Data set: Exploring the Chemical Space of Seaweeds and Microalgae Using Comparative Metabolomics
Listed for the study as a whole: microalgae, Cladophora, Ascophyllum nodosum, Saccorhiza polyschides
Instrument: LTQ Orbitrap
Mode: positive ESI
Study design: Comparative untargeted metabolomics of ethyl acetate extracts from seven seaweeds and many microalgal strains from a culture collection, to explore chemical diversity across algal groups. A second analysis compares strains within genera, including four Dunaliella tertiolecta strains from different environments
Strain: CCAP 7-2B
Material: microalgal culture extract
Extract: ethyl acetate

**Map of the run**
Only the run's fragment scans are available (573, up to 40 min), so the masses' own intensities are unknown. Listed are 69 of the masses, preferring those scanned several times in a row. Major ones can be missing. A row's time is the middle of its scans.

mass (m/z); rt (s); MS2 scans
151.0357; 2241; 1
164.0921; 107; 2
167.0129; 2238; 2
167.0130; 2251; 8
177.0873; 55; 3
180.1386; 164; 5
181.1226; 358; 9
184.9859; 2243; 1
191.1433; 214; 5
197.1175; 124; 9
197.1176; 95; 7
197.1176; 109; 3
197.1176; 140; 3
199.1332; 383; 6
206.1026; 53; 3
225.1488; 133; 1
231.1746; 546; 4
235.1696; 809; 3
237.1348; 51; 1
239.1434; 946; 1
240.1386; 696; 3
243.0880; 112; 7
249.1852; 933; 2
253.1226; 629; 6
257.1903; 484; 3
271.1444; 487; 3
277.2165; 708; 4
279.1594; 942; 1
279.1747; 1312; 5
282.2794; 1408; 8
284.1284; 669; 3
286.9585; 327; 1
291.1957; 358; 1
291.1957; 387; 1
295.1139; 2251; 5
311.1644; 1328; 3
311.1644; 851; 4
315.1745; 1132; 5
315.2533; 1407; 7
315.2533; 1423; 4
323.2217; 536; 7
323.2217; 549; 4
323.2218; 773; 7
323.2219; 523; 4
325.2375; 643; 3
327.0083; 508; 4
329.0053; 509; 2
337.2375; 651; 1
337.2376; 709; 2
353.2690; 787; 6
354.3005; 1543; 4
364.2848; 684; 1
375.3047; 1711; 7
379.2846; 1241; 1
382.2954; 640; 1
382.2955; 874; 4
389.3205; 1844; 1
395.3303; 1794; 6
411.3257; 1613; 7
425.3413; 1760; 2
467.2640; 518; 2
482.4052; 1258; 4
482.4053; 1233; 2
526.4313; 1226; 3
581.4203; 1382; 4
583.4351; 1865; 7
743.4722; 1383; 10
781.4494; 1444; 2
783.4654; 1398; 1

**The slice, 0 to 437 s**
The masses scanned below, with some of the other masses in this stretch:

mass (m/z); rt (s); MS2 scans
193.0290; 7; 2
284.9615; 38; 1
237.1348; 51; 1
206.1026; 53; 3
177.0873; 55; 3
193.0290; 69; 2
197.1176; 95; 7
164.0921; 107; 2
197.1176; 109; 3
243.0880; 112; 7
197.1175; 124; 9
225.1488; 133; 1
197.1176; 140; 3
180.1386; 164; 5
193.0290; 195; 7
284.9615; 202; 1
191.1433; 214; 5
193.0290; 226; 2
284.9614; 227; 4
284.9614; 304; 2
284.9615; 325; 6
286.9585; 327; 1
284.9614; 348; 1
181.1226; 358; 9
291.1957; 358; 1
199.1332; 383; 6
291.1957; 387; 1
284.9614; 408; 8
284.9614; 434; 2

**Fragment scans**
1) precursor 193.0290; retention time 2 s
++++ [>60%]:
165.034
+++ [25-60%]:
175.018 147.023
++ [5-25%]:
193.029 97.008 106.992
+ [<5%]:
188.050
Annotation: Mass differences fit H2O to 175.018, CO to 165.034, CH2O2 to 147.023. Formula: undetermined. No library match.

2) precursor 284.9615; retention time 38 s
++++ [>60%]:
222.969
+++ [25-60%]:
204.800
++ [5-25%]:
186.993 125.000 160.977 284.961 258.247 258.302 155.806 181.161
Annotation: The ion is C6H13Cl3O4P+. A better scan would help confirm this.

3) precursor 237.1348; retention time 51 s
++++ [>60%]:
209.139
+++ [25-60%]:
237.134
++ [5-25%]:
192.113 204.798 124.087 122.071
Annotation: Mass differences fit CO to 209.139, CH3NO to 192.113. Fragment formulas: 209.139 C10H17N4O+, 192.113 C10H14N3O+, 124.087 C6H10N3+, 122.071 C6H8N3+. Ion C11H17N4O2+, likely [M+H]+ of C11H16N4O2; structure open. (p = 0.83).
Structure candidates for C11H16N4O2 [M+H]+, most likely first:
CC(=O)C(C)N(C=O)Cc1cnc(C)nc1N (in silico) 0.16
CC(=CCO)N(C=O)Cc1cnc(C)nc1N (in silico) 0.04
other 0.80

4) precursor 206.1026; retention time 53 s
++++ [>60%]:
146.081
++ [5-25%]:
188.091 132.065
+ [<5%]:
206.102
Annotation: Mass differences fit H2O to 188.091, C2H4O2 to 146.081. Fragment formulas: 188.091 C8H14NO4+, 146.081 C6H12NO3+, 132.065 C5H10NO3+. Ion C8H16NO5+, likely [M+H]+ of C8H15NO5; structure open. (p = 0.89).
Structure candidates for C8H15NO5 [M+H]+, most likely first:
3-[2-carboxyethyl(2-hydroxyethyl)amino]propanoic acid, O=C(O)CCN(CCO)CCC(=O)O 0.13
COC(=O)CN(CCO)CC(=O)OC 0.04
other 0.83

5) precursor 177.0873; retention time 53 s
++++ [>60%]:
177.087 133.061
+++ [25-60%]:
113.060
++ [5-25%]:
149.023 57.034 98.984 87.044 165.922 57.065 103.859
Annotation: By mass alone: 113.060 C6H9O2+, 87.044 C4H7O2+, 57.034 C3H5O+. Tentative formulas, best first: C6H13N2O4+ 0.33. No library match.

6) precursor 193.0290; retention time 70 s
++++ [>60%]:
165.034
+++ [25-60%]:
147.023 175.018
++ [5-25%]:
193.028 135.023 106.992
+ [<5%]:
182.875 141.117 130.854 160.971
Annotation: Mass differences fit H2O to 175.018, CO to 165.034, CH2O2 to 147.023. Formula: undetermined. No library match.

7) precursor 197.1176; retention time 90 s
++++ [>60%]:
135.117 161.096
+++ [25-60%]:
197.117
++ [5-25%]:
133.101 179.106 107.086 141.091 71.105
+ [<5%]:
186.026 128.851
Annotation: Mass differences fit H2O to 179.106, 2 H2O to 161.096, CH2O2 + H2O to 133.101. Fragments: 161.096 C11H13O+, 135.117 C10H15+, 133.101 C10H13+. [M+H]+ of C11H16O3, probably Loliolide, CC1(C)CC(O)CC2(C)OC(=O)C=C12. (p = 0.78).
Structure candidates for C11H16O3 [M+H]+, most likely first:
Loliolide, CC1(C)CC(O)CC2(C)OC(=O)C=C12 0.78
8-hydroxy-5,5-dimethyl-4-oxatricyclo[5.2.1.02,6]decan-3-one, CC1(C)OC(=O)C2C3CC(O)C(C3)C21 0.03
other 0.19

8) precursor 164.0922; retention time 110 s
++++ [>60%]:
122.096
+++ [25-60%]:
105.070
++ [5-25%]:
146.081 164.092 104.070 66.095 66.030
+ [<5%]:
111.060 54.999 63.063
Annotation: Mass differences fit H2O to 146.081. By mass alone: 146.081 C6H12NO3+, 104.070 C4H10NO2+. Formula: undetermined. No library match.

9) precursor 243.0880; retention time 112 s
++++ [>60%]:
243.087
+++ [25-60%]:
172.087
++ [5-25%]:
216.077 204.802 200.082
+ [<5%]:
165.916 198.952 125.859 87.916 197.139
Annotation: Mass differences fit HCN to 216.077, HNCO to 200.082. [M+H]+ of C12H10N4O2, probably lumichrome, Cc1cc2nc3[nH]c(=O)[nH]c(=O)c3nc2cc1C. A better scan would help confirm this. (p = 0.78).
Structure candidates for C12H10N4O2 [M+H]+, most likely first:
lumichrome, Cc1cc2nc3[nH]c(=O)[nH]c(=O)c3nc2cc1C 0.78
other 0.22

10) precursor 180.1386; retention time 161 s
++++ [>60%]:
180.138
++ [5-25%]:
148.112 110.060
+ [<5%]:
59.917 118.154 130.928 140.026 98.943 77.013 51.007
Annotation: Mass differences fit CH4O to 148.112. Fragments: 148.112 C10H14N+, 110.060 C6H8NO+. Tentative composition C11H18NO+.

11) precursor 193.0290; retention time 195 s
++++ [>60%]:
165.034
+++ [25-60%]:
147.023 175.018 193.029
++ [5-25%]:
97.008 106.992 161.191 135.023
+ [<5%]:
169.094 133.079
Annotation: Mass differences fit H2O to 175.018, CO to 165.034, CH2O2 to 147.023. Formula: undetermined. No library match.

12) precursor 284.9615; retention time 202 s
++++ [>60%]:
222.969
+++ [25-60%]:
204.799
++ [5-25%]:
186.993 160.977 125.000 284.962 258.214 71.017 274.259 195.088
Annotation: The ion is C6H13Cl3O4P+. A better scan would help confirm this.

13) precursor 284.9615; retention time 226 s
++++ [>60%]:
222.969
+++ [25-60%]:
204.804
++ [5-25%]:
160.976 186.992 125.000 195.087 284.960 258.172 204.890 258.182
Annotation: Tentatively Tris(2-chloroethyl) phosphate, O=P(OCCCl)(OCCCl)OCCCl or a related isomer (C6H12Cl3O4P, [M+H]+). (p = 0.59).
Structure candidates for C6H12Cl3O4P [M+H]+, most likely first:
Tris(2-chloroethyl) phosphate, O=P(OCCCl)(OCCCl)OCCCl 0.33
other 0.67

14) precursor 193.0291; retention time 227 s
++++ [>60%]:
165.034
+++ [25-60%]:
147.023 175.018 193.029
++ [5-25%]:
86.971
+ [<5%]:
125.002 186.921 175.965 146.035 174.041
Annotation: Mass differences fit H2O to 175.018, CO to 165.034, CH2O2 to 147.023. Formula: undetermined. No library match.

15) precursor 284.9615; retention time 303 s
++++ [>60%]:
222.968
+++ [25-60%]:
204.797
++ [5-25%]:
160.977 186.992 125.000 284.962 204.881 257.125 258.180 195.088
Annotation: Tentatively Tris(2-chloroethyl) phosphate, O=P(OCCCl)(OCCCl)OCCCl or a related isomer (C6H12Cl3O4P, [M+H]+). (p = 0.61).
Structure candidates for C6H12Cl3O4P [M+H]+, most likely first:
Tris(2-chloroethyl) phosphate, O=P(OCCCl)(OCCCl)OCCCl 0.34
other 0.66

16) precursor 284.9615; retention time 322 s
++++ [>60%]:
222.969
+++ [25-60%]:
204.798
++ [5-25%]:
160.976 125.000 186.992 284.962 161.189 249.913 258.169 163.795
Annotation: Tentatively Tris(2-chloroethyl) phosphate, O=P(OCCCl)(OCCCl)OCCCl (C6H12Cl3O4P, [M+H]+). A better scan would help confirm this. (p = 0.57).
Structure candidates for C6H12Cl3O4P [M+H]+, most likely first:
Tris(2-chloroethyl) phosphate, O=P(OCCCl)(OCCCl)OCCCl 0.57
other 0.43

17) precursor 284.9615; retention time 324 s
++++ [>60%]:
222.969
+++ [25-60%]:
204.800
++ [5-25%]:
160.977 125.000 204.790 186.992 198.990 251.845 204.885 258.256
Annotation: Tentatively Tris(2-chloroethyl) phosphate, O=P(OCCCl)(OCCCl)OCCCl (C6H12Cl3O4P, [M+H]+). A better scan would help confirm this. (p = 0.57).
Structure candidates for C6H12Cl3O4P [M+H]+, most likely first:
Tris(2-chloroethyl) phosphate, O=P(OCCCl)(OCCCl)OCCCl 0.57
other 0.43

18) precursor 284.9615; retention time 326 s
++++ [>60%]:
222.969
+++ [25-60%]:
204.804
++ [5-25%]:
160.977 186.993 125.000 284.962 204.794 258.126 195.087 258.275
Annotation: The ion is C6H13Cl3O4P+. A better scan would help confirm this.

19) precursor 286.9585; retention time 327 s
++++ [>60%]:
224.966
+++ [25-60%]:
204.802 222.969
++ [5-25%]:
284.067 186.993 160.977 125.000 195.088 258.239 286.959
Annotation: Likely inorganic or metal-containing ion. (p = 0.80)

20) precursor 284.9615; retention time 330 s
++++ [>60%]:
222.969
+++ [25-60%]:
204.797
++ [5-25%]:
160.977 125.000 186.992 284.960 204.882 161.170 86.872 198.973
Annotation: [M+H]+ of C6H12Cl3O4P, probably Tris(2-chloroethyl) phosphate, O=P(OCCCl)(OCCCl)OCCCl. A better scan would help confirm this. (p = 0.80).
Structure candidates for C6H12Cl3O4P [M+H]+, most likely first:
Tris(2-chloroethyl) phosphate, O=P(OCCCl)(OCCCl)OCCCl 0.80
other 0.20

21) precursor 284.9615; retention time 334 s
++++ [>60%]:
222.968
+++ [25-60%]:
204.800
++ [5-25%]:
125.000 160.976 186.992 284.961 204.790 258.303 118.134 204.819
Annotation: [M+H]+ of C6H12Cl3O4P, probably Tris(2-chloroethyl) phosphate, O=P(OCCCl)(OCCCl)OCCCl. A better scan would help confirm this. (p = 0.85).
Structure candidates for C6H12Cl3O4P [M+H]+, most likely first:
Tris(2-chloroethyl) phosphate, O=P(OCCCl)(OCCCl)OCCCl 0.85
other 0.15

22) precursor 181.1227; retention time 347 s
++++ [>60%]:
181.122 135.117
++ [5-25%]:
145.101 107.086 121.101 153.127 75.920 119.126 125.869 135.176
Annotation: Mass differences fit CO to 153.127, 2 H2O to 145.101, CH2O2 to 135.117, C2H4O2 to 121.101. [M+H]+ of C11H16O2, probably Dihydroactinidiolide, CC1(C)CCCC2(C)OC(=O)C=C12. A better scan would help confirm this. (p = 0.70).
Structure candidates for C11H16O2 [M+H]+, most likely first:
Dihydroactinidiolide, CC1(C)CCCC2(C)OC(=O)C=C12 0.70
other 0.30

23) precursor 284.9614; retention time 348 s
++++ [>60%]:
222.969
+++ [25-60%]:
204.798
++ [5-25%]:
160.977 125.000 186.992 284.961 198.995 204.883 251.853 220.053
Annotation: [M+H]+ of C6H12Cl3O4P, probably Tris(2-chloroethyl) phosphate, O=P(OCCCl)(OCCCl)OCCCl. A better scan would help confirm this. (p = 0.80).
Structure candidates for C6H12Cl3O4P [M+H]+, most likely first:
Tris(2-chloroethyl) phosphate, O=P(OCCCl)(OCCCl)OCCCl 0.80
other 0.20

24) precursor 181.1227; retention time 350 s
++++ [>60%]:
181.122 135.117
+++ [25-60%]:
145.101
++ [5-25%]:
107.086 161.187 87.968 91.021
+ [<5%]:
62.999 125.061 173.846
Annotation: Mass differences fit 2 H2O to 145.101, CH2O2 to 135.117. [M+H]+ of C11H16O2, probably Dihydroactinidiolide, CC1(C)CCCC2(C)OC(=O)C=C12. A better scan would help confirm this. (p = 0.74).
Structure candidates for C11H16O2 [M+H]+, most likely first:
Dihydroactinidiolide, CC1(C)CCCC2(C)OC(=O)C=C12 0.74
other 0.26

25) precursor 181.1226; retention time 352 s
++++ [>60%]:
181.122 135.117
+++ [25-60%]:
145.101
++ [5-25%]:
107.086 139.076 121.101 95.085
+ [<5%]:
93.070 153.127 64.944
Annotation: Mass differences fit 2 H2O to 145.101, CH2O2 to 135.117. Assigned product ions: 145.101 C11H13+, 135.117 C10H15+. Tentatively Dihydroactinidiolide, CC1(C)CCCC2(C)OC(=O)C=C12 (C11H16O2, [M+H]+). (p = 0.51).
Structure candidates for C11H16O2 [M+H]+, most likely first:
Dihydroactinidiolide, CC1(C)CCCC2(C)OC(=O)C=C12 0.51
3,4-dimethyl-1-oxaspiro[4.5]dec-3-en-2-one, CC1=C(C)C2(CCCCC2)OC1=O 0.12
3,6,6-trimethyl-4,5,7,7a-tetrahydro-1-benzofuran-2-one, CC1=C2CCC(C)(C)CC2OC1=O 0.09
other 0.28

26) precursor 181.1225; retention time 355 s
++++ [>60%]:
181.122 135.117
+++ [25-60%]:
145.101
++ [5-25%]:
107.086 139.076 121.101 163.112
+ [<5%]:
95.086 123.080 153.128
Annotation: Mass differences fit 2 H2O to 145.101, C3H6 to 139.076, CH2O2 to 135.117. Peaks explained: 145.101 C11H13+, 135.117 C10H15+. [M+H]+ of C11H16O2, probably Dihydroactinidiolide, CC1(C)CCCC2(C)OC(=O)C=C12. (p = 0.80). Class: Benzofurans.
Structure candidates for C11H16O2 [M+H]+, most likely first:
Dihydroactinidiolide, CC1(C)CCCC2(C)OC(=O)C=C12 0.80
other 0.20

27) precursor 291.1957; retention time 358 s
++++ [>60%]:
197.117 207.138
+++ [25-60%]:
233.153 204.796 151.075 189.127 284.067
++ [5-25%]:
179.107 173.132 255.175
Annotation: Mass differences fit 2 H2O to 255.175. Ion C18H27O3+, likely [M+H]+ of C18H26O3; structure open. (p = 0.83)

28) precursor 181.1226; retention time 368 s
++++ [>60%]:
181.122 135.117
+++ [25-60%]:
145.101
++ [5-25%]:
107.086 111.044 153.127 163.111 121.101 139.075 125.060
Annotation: Mass differences fit H2O to 163.111, CO to 153.127, 2 H2O to 145.101, CH2O2 to 135.117. Fragment formulas: 145.101 C11H13+, 135.117 C10H15+. Tentatively Dihydroactinidiolide, CC1(C)CCCC2(C)OC(=O)C=C12 (C11H16O2, [M+H]+). (p = 0.50).
Structure candidates for C11H16O2 [M+H]+, most likely first:
Dihydroactinidiolide, CC1(C)CCCC2(C)OC(=O)C=C12 0.50
3,4-dimethyl-1-oxaspiro[4.5]dec-3-en-2-one, CC1=C(C)C2(CCCCC2)OC1=O 0.12
3,6,6-trimethyl-4,5,7,7a-tetrahydro-1-benzofuran-2-one, CC1=C2CCC(C)(C)CC2OC1=O 0.09
other 0.29

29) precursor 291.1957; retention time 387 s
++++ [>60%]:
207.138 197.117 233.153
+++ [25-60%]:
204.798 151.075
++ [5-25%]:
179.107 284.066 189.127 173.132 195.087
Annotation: Assigned ions: 233.153 C15H21O2+, 207.138 C13H19O2+, 197.117 C11H17O3+, 151.075 C9H11O2+. Ion C18H27O3+, likely [M+H]+ of C18H26O3; structure open. (p = 0.84)

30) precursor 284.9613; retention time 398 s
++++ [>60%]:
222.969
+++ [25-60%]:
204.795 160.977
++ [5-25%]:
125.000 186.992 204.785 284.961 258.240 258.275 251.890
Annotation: Tentatively Tris(2-chloroethyl) phosphate, O=P(OCCCl)(OCCCl)OCCCl (C6H12Cl3O4P, [M+H]+). (p = 0.61).
Structure candidates for C6H12Cl3O4P [M+H]+, most likely first:
Tris(2-chloroethyl) phosphate, O=P(OCCCl)(OCCCl)OCCCl 0.61
other 0.39

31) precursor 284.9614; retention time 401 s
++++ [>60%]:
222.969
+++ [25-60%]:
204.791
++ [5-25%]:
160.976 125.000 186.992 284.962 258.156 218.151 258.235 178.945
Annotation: Tentatively Tris(2-chloroethyl) phosphate, O=P(OCCCl)(OCCCl)OCCCl (C6H12Cl3O4P, [M+H]+). (p = 0.61).
Structure candidates for C6H12Cl3O4P [M+H]+, most likely first:
Tris(2-chloroethyl) phosphate, O=P(OCCCl)(OCCCl)OCCCl 0.61
other 0.39

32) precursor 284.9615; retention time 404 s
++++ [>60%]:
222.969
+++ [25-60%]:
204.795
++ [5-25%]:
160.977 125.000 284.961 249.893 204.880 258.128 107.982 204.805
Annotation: [M+H]+ of C6H12Cl3O4P, probably Tris(2-chloroethyl) phosphate, O=P(OCCCl)(OCCCl)OCCCl. (p = 0.84).
Structure candidates for C6H12Cl3O4P [M+H]+, most likely first:
Tris(2-chloroethyl) phosphate, O=P(OCCCl)(OCCCl)OCCCl 0.84
other 0.16

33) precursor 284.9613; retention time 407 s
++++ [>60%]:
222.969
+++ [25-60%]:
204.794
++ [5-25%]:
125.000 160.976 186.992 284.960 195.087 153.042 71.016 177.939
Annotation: [M+H]+ of C6H12Cl3O4P, probably Tris(2-chloroethyl) phosphate, O=P(OCCCl)(OCCCl)OCCCl. A better scan would help confirm this. (p = 0.78).
Structure candidates for C6H12Cl3O4P [M+H]+, most likely first:
Tris(2-chloroethyl) phosphate, O=P(OCCCl)(OCCCl)OCCCl 0.78
other 0.22

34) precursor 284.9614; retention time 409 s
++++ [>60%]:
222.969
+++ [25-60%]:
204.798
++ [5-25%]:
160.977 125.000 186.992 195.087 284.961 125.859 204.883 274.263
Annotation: Tentatively Tris(2-chloroethyl) phosphate, O=P(OCCCl)(OCCCl)OCCCl or a related isomer (C6H12Cl3O4P, [M+H]+). (p = 0.61).
Structure candidates for C6H12Cl3O4P [M+H]+, most likely first:
Tris(2-chloroethyl) phosphate, O=P(OCCCl)(OCCCl)OCCCl 0.34
other 0.66

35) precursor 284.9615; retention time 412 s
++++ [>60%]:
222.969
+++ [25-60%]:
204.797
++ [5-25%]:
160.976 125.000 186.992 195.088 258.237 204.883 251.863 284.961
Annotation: Tentatively Tris(2-chloroethyl) phosphate, O=P(OCCCl)(OCCCl)OCCCl (C6H12Cl3O4P, [M+H]+). A better scan would help confirm this. (p = 0.57).
Structure candidates for C6H12Cl3O4P [M+H]+, most likely first:
Tris(2-chloroethyl) phosphate, O=P(OCCCl)(OCCCl)OCCCl 0.57
other 0.43

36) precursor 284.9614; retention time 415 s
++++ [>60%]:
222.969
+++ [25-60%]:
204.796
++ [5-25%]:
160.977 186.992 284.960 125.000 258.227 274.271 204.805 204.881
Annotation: Tentatively Tris(2-chloroethyl) phosphate, O=P(OCCCl)(OCCCl)OCCCl (C6H12Cl3O4P, [M+H]+). A better scan would help confirm this. (p = 0.57).
Structure candidates for C6H12Cl3O4P [M+H]+, most likely first:
Tris(2-chloroethyl) phosphate, O=P(OCCCl)(OCCCl)OCCCl 0.57
other 0.43

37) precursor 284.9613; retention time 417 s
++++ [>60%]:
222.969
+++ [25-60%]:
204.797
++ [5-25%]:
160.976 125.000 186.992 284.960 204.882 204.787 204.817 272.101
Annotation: Tentatively Tris(2-chloroethyl) phosphate, O=P(OCCCl)(OCCCl)OCCCl or a related isomer (C6H12Cl3O4P, [M+H]+). (p = 0.59).
Structure candidates for C6H12Cl3O4P [M+H]+, most likely first:
Tris(2-chloroethyl) phosphate, O=P(OCCCl)(OCCCl)OCCCl 0.33
2-[bis(2-chloroethoxy)phosphoryl]ethyl hypochlorite, O=P(CCOCl)(OCCCl)OCCCl 0.04
other 0.63

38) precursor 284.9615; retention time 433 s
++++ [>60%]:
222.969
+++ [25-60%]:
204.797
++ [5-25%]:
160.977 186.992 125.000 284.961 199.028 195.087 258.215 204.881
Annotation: Tentatively Tris(2-chloroethyl) phosphate, O=P(OCCCl)(OCCCl)OCCCl (C6H12Cl3O4P, [M+H]+). (p = 0.61).
Structure candidates for C6H12Cl3O4P [M+H]+, most likely first:
Tris(2-chloroethyl) phosphate, O=P(OCCCl)(OCCCl)OCCCl 0.61
other 0.39

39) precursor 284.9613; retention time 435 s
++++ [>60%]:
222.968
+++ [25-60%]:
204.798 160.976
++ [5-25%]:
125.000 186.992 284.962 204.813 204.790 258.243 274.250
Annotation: [M+H]+ of C6H12Cl3O4P, probably Tris(2-chloroethyl) phosphate, O=P(OCCCl)(OCCCl)OCCCl. (p = 0.84).
Structure candidates for C6H12Cl3O4P [M+H]+, most likely first:
Tris(2-chloroethyl) phosphate, O=P(OCCCl)(OCCCl)OCCCl 0.84
other 0.16

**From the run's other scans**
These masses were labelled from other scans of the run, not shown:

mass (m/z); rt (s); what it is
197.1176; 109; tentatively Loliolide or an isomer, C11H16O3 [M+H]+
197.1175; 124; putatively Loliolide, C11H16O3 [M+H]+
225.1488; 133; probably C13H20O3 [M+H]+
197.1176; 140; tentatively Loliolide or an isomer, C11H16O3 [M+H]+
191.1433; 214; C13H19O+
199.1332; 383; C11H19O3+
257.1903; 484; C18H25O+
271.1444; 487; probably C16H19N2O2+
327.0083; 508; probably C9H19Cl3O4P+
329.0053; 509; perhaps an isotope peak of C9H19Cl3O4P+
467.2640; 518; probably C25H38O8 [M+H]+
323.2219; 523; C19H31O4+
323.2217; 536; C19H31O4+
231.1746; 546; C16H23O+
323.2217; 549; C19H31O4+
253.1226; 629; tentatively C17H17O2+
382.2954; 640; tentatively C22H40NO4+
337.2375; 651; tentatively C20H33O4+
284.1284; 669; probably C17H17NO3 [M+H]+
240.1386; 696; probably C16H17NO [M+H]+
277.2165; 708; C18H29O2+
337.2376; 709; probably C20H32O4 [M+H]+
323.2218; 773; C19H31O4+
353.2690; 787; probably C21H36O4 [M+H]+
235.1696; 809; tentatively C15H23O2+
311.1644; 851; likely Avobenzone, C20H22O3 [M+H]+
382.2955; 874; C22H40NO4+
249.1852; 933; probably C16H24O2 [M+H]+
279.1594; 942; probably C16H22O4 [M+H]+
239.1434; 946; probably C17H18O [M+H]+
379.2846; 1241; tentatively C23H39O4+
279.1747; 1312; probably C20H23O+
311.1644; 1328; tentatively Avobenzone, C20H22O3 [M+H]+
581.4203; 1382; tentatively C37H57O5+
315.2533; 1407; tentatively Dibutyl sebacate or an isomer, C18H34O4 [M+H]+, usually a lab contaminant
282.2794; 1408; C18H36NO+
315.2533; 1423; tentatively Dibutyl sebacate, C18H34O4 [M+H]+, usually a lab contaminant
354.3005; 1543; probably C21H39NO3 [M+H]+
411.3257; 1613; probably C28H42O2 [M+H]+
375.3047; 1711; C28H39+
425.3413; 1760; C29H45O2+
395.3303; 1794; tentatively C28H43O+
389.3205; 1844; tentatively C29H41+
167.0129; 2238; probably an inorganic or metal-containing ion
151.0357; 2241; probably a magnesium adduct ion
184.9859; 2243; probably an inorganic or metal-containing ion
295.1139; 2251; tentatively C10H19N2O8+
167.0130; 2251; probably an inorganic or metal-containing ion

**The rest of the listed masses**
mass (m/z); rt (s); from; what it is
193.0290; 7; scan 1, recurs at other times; not assigned (perhaps background, or a peak's tail)
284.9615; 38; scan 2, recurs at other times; probably C6H13Cl3O4P+ (perhaps background, or a peak's tail)
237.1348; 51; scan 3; probably C11H16N4O2 [M+H]+
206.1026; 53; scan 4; probably C8H15NO5 [M+H]+
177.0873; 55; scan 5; not assigned
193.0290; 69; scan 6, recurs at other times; not assigned (perhaps background, or a peak's tail)
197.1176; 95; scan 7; likely Loliolide, C11H16O3 [M+H]+
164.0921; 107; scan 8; not assigned
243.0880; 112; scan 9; likely lumichrome, C12H10N4O2 [M+H]+
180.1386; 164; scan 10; tentatively C11H18NO+
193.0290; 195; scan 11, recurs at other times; not assigned (perhaps background, or a peak's tail)
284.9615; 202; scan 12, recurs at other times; probably C6H13Cl3O4P+ (perhaps background, or a peak's tail)
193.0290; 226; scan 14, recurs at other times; not assigned (perhaps background, or a peak's tail)
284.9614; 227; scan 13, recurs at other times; tentatively Tris(2-chloroethyl) phosphate or an isomer, C6H12Cl3O4P [M+H]+, usually a lab contaminant (perhaps background, or a peak's tail)
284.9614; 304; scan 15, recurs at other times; tentatively Tris(2-chloroethyl) phosphate or an isomer, C6H12Cl3O4P [M+H]+, usually a lab contaminant (perhaps background, or a peak's tail)
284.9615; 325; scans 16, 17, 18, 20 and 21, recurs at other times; likely Tris(2-chloroethyl) phosphate, C6H12Cl3O4P [M+H]+, usually a lab contaminant (perhaps background, or a peak's tail)
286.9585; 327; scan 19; probably an inorganic or metal-containing ion
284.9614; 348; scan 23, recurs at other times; likely Tris(2-chloroethyl) phosphate, C6H12Cl3O4P [M+H]+, usually a lab contaminant (perhaps background, or a peak's tail)
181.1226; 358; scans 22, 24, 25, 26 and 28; likely Dihydroactinidiolide, C11H16O2 [M+H]+
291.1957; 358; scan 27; probably C18H26O3 [M+H]+
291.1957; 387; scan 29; probably C18H26O3 [M+H]+
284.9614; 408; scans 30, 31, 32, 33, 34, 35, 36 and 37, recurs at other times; likely Tris(2-chloroethyl) phosphate, C6H12Cl3O4P [M+H]+, usually a lab contaminant (perhaps background, or a peak's tail)
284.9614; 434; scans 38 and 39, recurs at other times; likely Tris(2-chloroethyl) phosphate, C6H12Cl3O4P [M+H]+, usually a lab contaminant (perhaps background, or a peak's tail)
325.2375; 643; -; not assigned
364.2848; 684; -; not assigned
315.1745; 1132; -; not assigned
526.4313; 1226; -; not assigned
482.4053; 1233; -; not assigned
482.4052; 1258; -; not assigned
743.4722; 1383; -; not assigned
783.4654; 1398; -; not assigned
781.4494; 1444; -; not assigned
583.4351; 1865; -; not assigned